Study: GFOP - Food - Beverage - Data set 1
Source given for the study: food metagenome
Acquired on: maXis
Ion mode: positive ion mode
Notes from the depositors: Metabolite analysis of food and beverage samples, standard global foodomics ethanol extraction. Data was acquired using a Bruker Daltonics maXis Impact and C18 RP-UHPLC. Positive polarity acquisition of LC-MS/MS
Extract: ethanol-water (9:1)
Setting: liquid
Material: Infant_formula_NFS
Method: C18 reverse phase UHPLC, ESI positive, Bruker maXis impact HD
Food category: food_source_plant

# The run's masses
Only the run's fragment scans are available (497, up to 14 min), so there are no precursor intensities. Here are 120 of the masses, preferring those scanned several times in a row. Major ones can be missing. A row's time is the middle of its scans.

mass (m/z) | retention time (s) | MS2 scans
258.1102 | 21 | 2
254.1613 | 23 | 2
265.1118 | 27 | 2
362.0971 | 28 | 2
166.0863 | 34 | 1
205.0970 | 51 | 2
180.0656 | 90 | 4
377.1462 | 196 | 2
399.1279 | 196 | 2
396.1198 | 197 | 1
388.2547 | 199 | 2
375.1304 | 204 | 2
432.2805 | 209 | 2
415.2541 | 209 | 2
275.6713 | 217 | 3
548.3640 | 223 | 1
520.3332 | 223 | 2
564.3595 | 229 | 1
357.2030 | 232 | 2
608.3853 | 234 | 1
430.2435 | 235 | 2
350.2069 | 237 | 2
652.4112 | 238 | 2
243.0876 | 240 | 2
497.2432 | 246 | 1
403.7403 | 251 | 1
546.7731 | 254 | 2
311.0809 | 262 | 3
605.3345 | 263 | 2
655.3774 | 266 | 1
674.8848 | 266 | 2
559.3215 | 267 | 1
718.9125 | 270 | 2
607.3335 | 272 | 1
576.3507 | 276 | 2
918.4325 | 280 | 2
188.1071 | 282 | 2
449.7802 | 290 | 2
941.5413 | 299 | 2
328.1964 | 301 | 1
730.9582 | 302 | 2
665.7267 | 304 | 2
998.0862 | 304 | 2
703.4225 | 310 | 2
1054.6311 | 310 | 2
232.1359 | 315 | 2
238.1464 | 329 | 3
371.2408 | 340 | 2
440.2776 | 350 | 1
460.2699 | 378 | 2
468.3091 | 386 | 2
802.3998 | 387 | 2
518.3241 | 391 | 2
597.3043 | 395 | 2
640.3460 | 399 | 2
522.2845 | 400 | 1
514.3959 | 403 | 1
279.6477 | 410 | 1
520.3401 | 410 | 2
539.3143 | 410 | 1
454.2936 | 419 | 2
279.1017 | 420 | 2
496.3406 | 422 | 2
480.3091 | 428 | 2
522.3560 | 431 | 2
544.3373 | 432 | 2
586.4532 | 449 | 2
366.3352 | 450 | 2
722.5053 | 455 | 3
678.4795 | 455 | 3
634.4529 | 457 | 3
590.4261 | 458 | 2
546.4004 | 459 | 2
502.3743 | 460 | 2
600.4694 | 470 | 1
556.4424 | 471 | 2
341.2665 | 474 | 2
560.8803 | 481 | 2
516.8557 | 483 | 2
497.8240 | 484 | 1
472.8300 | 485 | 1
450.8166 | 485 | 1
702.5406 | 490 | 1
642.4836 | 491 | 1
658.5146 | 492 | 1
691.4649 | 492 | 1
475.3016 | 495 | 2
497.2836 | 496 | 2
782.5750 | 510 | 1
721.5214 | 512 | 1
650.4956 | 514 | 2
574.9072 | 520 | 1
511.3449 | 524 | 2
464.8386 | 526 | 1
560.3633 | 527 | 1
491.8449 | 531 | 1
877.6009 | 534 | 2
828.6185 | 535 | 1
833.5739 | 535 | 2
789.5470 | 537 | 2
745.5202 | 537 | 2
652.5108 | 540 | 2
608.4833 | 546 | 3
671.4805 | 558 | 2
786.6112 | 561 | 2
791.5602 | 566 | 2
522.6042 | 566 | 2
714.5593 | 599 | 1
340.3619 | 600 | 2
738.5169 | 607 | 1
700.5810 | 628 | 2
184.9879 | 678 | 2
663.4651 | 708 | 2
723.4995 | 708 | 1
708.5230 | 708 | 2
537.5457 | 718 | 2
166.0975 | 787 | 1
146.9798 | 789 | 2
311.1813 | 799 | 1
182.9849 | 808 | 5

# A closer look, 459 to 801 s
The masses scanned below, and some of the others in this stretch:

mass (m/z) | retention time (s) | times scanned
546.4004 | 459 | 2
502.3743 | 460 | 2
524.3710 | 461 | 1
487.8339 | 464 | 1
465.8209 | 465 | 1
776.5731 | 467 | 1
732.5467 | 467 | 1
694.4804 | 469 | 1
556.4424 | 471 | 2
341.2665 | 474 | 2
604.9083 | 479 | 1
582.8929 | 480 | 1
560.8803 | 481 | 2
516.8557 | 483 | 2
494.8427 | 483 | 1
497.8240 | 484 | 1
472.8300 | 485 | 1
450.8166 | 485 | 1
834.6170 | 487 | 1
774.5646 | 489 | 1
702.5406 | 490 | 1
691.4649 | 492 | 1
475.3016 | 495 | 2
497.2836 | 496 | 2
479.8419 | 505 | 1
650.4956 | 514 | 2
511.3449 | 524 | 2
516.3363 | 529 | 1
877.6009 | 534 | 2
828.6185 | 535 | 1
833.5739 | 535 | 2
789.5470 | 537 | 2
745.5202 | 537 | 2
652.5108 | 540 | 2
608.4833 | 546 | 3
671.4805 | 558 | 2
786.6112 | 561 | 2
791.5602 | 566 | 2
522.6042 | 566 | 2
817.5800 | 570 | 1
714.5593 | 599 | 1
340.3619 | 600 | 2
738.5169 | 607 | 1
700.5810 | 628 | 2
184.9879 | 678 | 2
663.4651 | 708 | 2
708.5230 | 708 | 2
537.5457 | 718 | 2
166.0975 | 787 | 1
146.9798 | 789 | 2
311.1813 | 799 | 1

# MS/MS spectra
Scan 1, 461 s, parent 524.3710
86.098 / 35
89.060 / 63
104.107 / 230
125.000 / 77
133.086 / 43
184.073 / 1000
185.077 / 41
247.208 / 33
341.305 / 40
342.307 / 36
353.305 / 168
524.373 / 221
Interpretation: lysophosphatidylcholine; LPC 18:0; C26H54NO7P; [M+H]+.
Peak assignments:
  104.107: C5H14NO+
  125.000: C2H6O4P+
  184.073: C5H15NO4P+
  353.305: C22H41O3+
  524.373: C26H55NO7P+ precursor

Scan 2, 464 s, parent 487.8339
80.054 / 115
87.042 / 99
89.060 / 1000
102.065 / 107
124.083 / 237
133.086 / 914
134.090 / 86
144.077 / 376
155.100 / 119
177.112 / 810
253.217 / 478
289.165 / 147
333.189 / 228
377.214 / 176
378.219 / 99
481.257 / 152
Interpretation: Small ions: 144.077 C5H10N3O2+, 89.060 C4H9O2+.

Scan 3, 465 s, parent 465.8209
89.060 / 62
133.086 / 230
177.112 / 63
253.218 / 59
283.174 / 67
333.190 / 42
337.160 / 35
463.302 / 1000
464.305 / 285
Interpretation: Small ions: 89.060 C4H9O2+.

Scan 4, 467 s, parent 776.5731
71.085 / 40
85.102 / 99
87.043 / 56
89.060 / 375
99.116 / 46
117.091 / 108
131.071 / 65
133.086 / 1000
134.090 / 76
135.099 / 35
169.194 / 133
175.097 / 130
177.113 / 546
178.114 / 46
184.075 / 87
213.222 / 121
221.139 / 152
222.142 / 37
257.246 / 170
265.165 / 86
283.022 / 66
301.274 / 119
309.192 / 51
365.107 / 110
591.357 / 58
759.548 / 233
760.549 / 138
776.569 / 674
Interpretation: Tentatively CCCCCCCCCCCCOCCOCCOCCOCCOCCOCCOCCOCCOCCOCCOCCOCCOCCO or a related isomer (C38H78O14, [M+NH4]+). Estimated probability 0.52. Class: Organooxygen compounds.
Peak assignments:
  85.102: C6H13+
  89.060: C4H9O2+
  117.091: C6H13O2+
  131.071: C6H11O3+
  169.194: C12H25+
  175.097: C8H15O4+
  177.113: C8H17O4+
  184.075: C12H10NO+
  213.222: C14H29O+
  221.139: C10H21O5+
  265.165: C12H25O6+
  301.274: C18H37O3+
  309.192: C14H29O7+
  591.357: C26H55O14+
  759.548: C38H79O14+
  776.569: C38H82NO14+ precursor
Structure candidates for C38H78O14 [M+NH4]+, most likely first:
  CCCCCCCCCCCCOCCOCCOCCOCCOCCOCCOCCOCCOCCOCCOCCOCCOCCO 0.37
  other 0.63

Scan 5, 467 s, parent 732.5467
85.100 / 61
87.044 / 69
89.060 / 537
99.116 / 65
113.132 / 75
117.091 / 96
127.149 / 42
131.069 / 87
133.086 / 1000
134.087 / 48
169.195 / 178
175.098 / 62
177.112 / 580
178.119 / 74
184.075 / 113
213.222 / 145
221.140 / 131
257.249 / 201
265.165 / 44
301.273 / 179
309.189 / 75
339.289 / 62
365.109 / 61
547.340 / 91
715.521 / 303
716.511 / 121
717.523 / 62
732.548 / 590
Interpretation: Tentatively CCCCCCCCCCCCOCCOCCOCCOCCOCCOCCOCCOCCOCCOCCOCCOCCO or a related isomer (C36H74O13, [M+NH4]+). Estimated probability 0.52. Class: Organooxygen compounds.
Peak assignments:
  87.044: C4H7O2+
  89.060: C4H9O2+
  113.132: C8H17+
  117.091: C6H13O2+
  131.069: C6H11O3+
  169.195: C12H25+
  177.112: C8H17O4+
  184.075: C12H10NO+
  213.222: C14H29O+
  221.140: C13H19NO2+•
  265.165: C12H25O6+
  301.273: C18H37O3+
  339.289: C21H39O3+
  715.521: C36H75O13+
  732.548: C36H78NO13+ precursor
Structure candidates for C36H74O13 [M+NH4]+, most likely first:
  CCCCCCCCCCCCOCCOCCOCCOCCOCCOCCOCCOCCOCCOCCOCCOCCO 0.42
  other 0.58

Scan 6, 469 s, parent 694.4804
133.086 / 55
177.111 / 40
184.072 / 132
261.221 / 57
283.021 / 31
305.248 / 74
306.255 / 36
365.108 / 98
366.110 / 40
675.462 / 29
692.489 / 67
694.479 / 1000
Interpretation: Best ion formula, uncertain: C39H69NO7P+. Estimated probability 0.72.
Peak assignments:
  184.072: C5H15NO4P+
  261.221: C18H29O+
  305.248: C20H33O2+
  675.462: C39H66NO6P+•
  694.479: C39H69NO7P+ precursor

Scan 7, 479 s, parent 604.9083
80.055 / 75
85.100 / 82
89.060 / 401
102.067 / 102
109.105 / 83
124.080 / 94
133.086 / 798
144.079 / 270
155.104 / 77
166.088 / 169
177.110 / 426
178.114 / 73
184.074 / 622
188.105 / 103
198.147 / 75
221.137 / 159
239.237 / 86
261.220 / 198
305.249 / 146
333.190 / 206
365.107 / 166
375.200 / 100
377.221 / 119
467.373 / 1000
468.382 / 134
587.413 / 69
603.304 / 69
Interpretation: Small ions: 89.060 C4H9O2+, 85.100 C6H13+.

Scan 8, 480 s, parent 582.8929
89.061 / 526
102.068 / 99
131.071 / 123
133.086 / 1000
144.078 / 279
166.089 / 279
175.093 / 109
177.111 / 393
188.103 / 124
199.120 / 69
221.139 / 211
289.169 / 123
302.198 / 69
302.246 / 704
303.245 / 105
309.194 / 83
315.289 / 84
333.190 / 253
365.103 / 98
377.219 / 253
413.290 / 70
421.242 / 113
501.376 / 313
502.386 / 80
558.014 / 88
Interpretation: Small ions: 131.071 C6H11O3+, 89.061 C4H9O2+.

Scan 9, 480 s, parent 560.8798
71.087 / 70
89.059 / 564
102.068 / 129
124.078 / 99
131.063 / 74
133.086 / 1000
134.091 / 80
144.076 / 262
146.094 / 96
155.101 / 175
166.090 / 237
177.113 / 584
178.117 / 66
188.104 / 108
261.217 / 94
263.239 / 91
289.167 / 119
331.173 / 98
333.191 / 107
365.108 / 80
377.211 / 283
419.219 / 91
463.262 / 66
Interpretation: Small ions: 144.076 C5H10N3O2+, 89.059 C4H9O2+.

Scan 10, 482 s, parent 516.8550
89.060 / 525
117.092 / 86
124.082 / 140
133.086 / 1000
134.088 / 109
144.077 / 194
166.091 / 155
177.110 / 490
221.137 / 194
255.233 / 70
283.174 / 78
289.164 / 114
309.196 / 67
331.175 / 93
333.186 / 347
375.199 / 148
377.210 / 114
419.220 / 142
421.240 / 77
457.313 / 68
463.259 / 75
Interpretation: Small ions: 89.060 C4H9O2+.

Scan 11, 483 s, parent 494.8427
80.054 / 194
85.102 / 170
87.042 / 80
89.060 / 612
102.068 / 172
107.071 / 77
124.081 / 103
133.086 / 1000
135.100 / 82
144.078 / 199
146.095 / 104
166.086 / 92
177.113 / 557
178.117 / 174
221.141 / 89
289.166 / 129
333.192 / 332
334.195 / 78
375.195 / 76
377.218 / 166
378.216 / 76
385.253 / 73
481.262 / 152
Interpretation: Small ions: 89.060 C4H9O2+, 85.102 C6H13+.

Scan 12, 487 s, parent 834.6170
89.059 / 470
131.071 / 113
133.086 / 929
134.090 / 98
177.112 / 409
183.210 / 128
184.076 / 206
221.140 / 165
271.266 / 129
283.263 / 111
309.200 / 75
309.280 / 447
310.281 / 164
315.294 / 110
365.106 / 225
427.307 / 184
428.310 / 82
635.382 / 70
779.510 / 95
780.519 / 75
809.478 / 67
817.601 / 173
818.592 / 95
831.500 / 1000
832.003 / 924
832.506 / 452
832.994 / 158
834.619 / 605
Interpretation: Small ions: 131.071 C6H11O3+, 89.059 C4H9O2+.

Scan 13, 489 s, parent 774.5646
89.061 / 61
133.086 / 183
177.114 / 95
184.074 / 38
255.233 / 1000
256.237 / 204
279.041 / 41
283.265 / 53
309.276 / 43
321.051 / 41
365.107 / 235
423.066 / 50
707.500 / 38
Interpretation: Small ions: 89.061 C4H9O2+.

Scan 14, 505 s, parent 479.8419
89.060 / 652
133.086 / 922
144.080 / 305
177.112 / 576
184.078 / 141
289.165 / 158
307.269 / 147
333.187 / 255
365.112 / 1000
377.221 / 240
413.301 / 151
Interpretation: Small ions: 144.080 C10H10N+, 89.060 C4H9O2+.

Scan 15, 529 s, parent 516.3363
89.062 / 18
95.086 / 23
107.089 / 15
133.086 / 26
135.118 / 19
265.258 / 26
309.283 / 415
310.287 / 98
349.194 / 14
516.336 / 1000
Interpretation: Small ions: 95.086 C7H11+.

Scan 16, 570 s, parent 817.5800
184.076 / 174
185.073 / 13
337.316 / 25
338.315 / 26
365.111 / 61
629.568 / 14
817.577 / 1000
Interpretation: A weak lead: PS 38:2, C44H82NO10P, [M+H]+. What was isolated is the M+1 isotope of that ion. Estimated probability 0.51.

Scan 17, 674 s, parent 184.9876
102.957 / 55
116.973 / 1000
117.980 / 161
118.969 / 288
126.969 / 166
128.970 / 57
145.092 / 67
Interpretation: Reads as inorganic or metal-containing ion. This scan alone may not settle the call. Estimated probability 0.78.

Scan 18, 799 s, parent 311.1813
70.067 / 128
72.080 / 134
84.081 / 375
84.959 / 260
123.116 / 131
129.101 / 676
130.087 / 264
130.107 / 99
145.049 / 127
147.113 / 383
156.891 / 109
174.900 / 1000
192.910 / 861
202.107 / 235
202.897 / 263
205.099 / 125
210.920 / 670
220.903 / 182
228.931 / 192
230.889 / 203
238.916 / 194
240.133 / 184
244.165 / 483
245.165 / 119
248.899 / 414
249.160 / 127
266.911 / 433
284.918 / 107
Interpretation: Small ions: 147.113 C6H15N2O2+, 130.087 C6H12NO2+, 123.116 C9H15+, 84.081 C5H10N+, 72.080 C4H10N+.

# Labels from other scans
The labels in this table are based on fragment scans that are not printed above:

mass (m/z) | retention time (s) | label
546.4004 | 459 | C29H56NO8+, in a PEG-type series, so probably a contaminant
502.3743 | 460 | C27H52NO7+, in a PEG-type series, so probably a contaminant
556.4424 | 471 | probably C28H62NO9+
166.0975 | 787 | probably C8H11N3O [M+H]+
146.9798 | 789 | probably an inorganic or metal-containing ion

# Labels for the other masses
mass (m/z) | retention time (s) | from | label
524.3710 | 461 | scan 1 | LPC 18:0, C26H54NO7P [M+H]+
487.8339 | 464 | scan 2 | no label
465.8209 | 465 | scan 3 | no label
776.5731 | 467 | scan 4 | tentatively CCCCCCCCCCCCOCCOCCOCCOCCOCCOCCOCCOCCOCCOCCOCCOCCOCCO or an isomer, C38H78O14 [M+NH4]+, usually a lab contaminant
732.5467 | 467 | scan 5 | tentatively CCCCCCCCCCCCOCCOCCOCCOCCOCCOCCOCCOCCOCCOCCOCCOCCO or an isomer, C36H74O13 [M+NH4]+, usually a lab contaminant
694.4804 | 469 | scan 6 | tentatively C39H69NO7P+
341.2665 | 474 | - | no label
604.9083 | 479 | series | probably a PEG-type polymer or detergent, one of a series 44.026 Da apart in neutral mass
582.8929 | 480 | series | probably a PEG-type polymer or detergent, one of a series 44.026 Da apart in neutral mass
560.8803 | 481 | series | probably a PEG-type polymer or detergent, one of a series 44.026 Da apart in neutral mass
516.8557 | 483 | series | probably a PEG-type polymer or detergent, one of a series 44.026 Da apart in neutral mass
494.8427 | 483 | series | probably a PEG-type polymer or detergent, one of a series 44.026 Da apart in neutral mass
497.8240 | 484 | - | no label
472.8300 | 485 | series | probably a PEG-type polymer or detergent, one of a series 44.026 Da apart in neutral mass
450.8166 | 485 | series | probably a PEG-type polymer or detergent, one of a series 44.026 Da apart in neutral mass
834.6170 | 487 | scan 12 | no label
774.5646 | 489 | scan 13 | no label
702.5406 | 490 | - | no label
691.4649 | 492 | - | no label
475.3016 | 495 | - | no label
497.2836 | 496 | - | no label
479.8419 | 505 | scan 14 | no label
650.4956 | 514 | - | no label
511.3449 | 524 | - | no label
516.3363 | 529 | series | probably a PEG-type polymer or detergent, one of a series 44.026 Da apart in neutral mass
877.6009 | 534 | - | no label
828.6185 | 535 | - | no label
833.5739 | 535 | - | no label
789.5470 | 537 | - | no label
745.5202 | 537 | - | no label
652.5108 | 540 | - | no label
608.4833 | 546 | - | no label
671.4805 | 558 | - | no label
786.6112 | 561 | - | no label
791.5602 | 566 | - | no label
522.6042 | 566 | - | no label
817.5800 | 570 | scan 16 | perhaps an isotope peak of C44H83NO10P+
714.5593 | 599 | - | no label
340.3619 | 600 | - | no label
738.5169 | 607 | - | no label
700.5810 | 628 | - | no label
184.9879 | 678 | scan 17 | probably an inorganic or metal-containing ion
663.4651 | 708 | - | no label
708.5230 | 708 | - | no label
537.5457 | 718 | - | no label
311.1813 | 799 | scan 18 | no label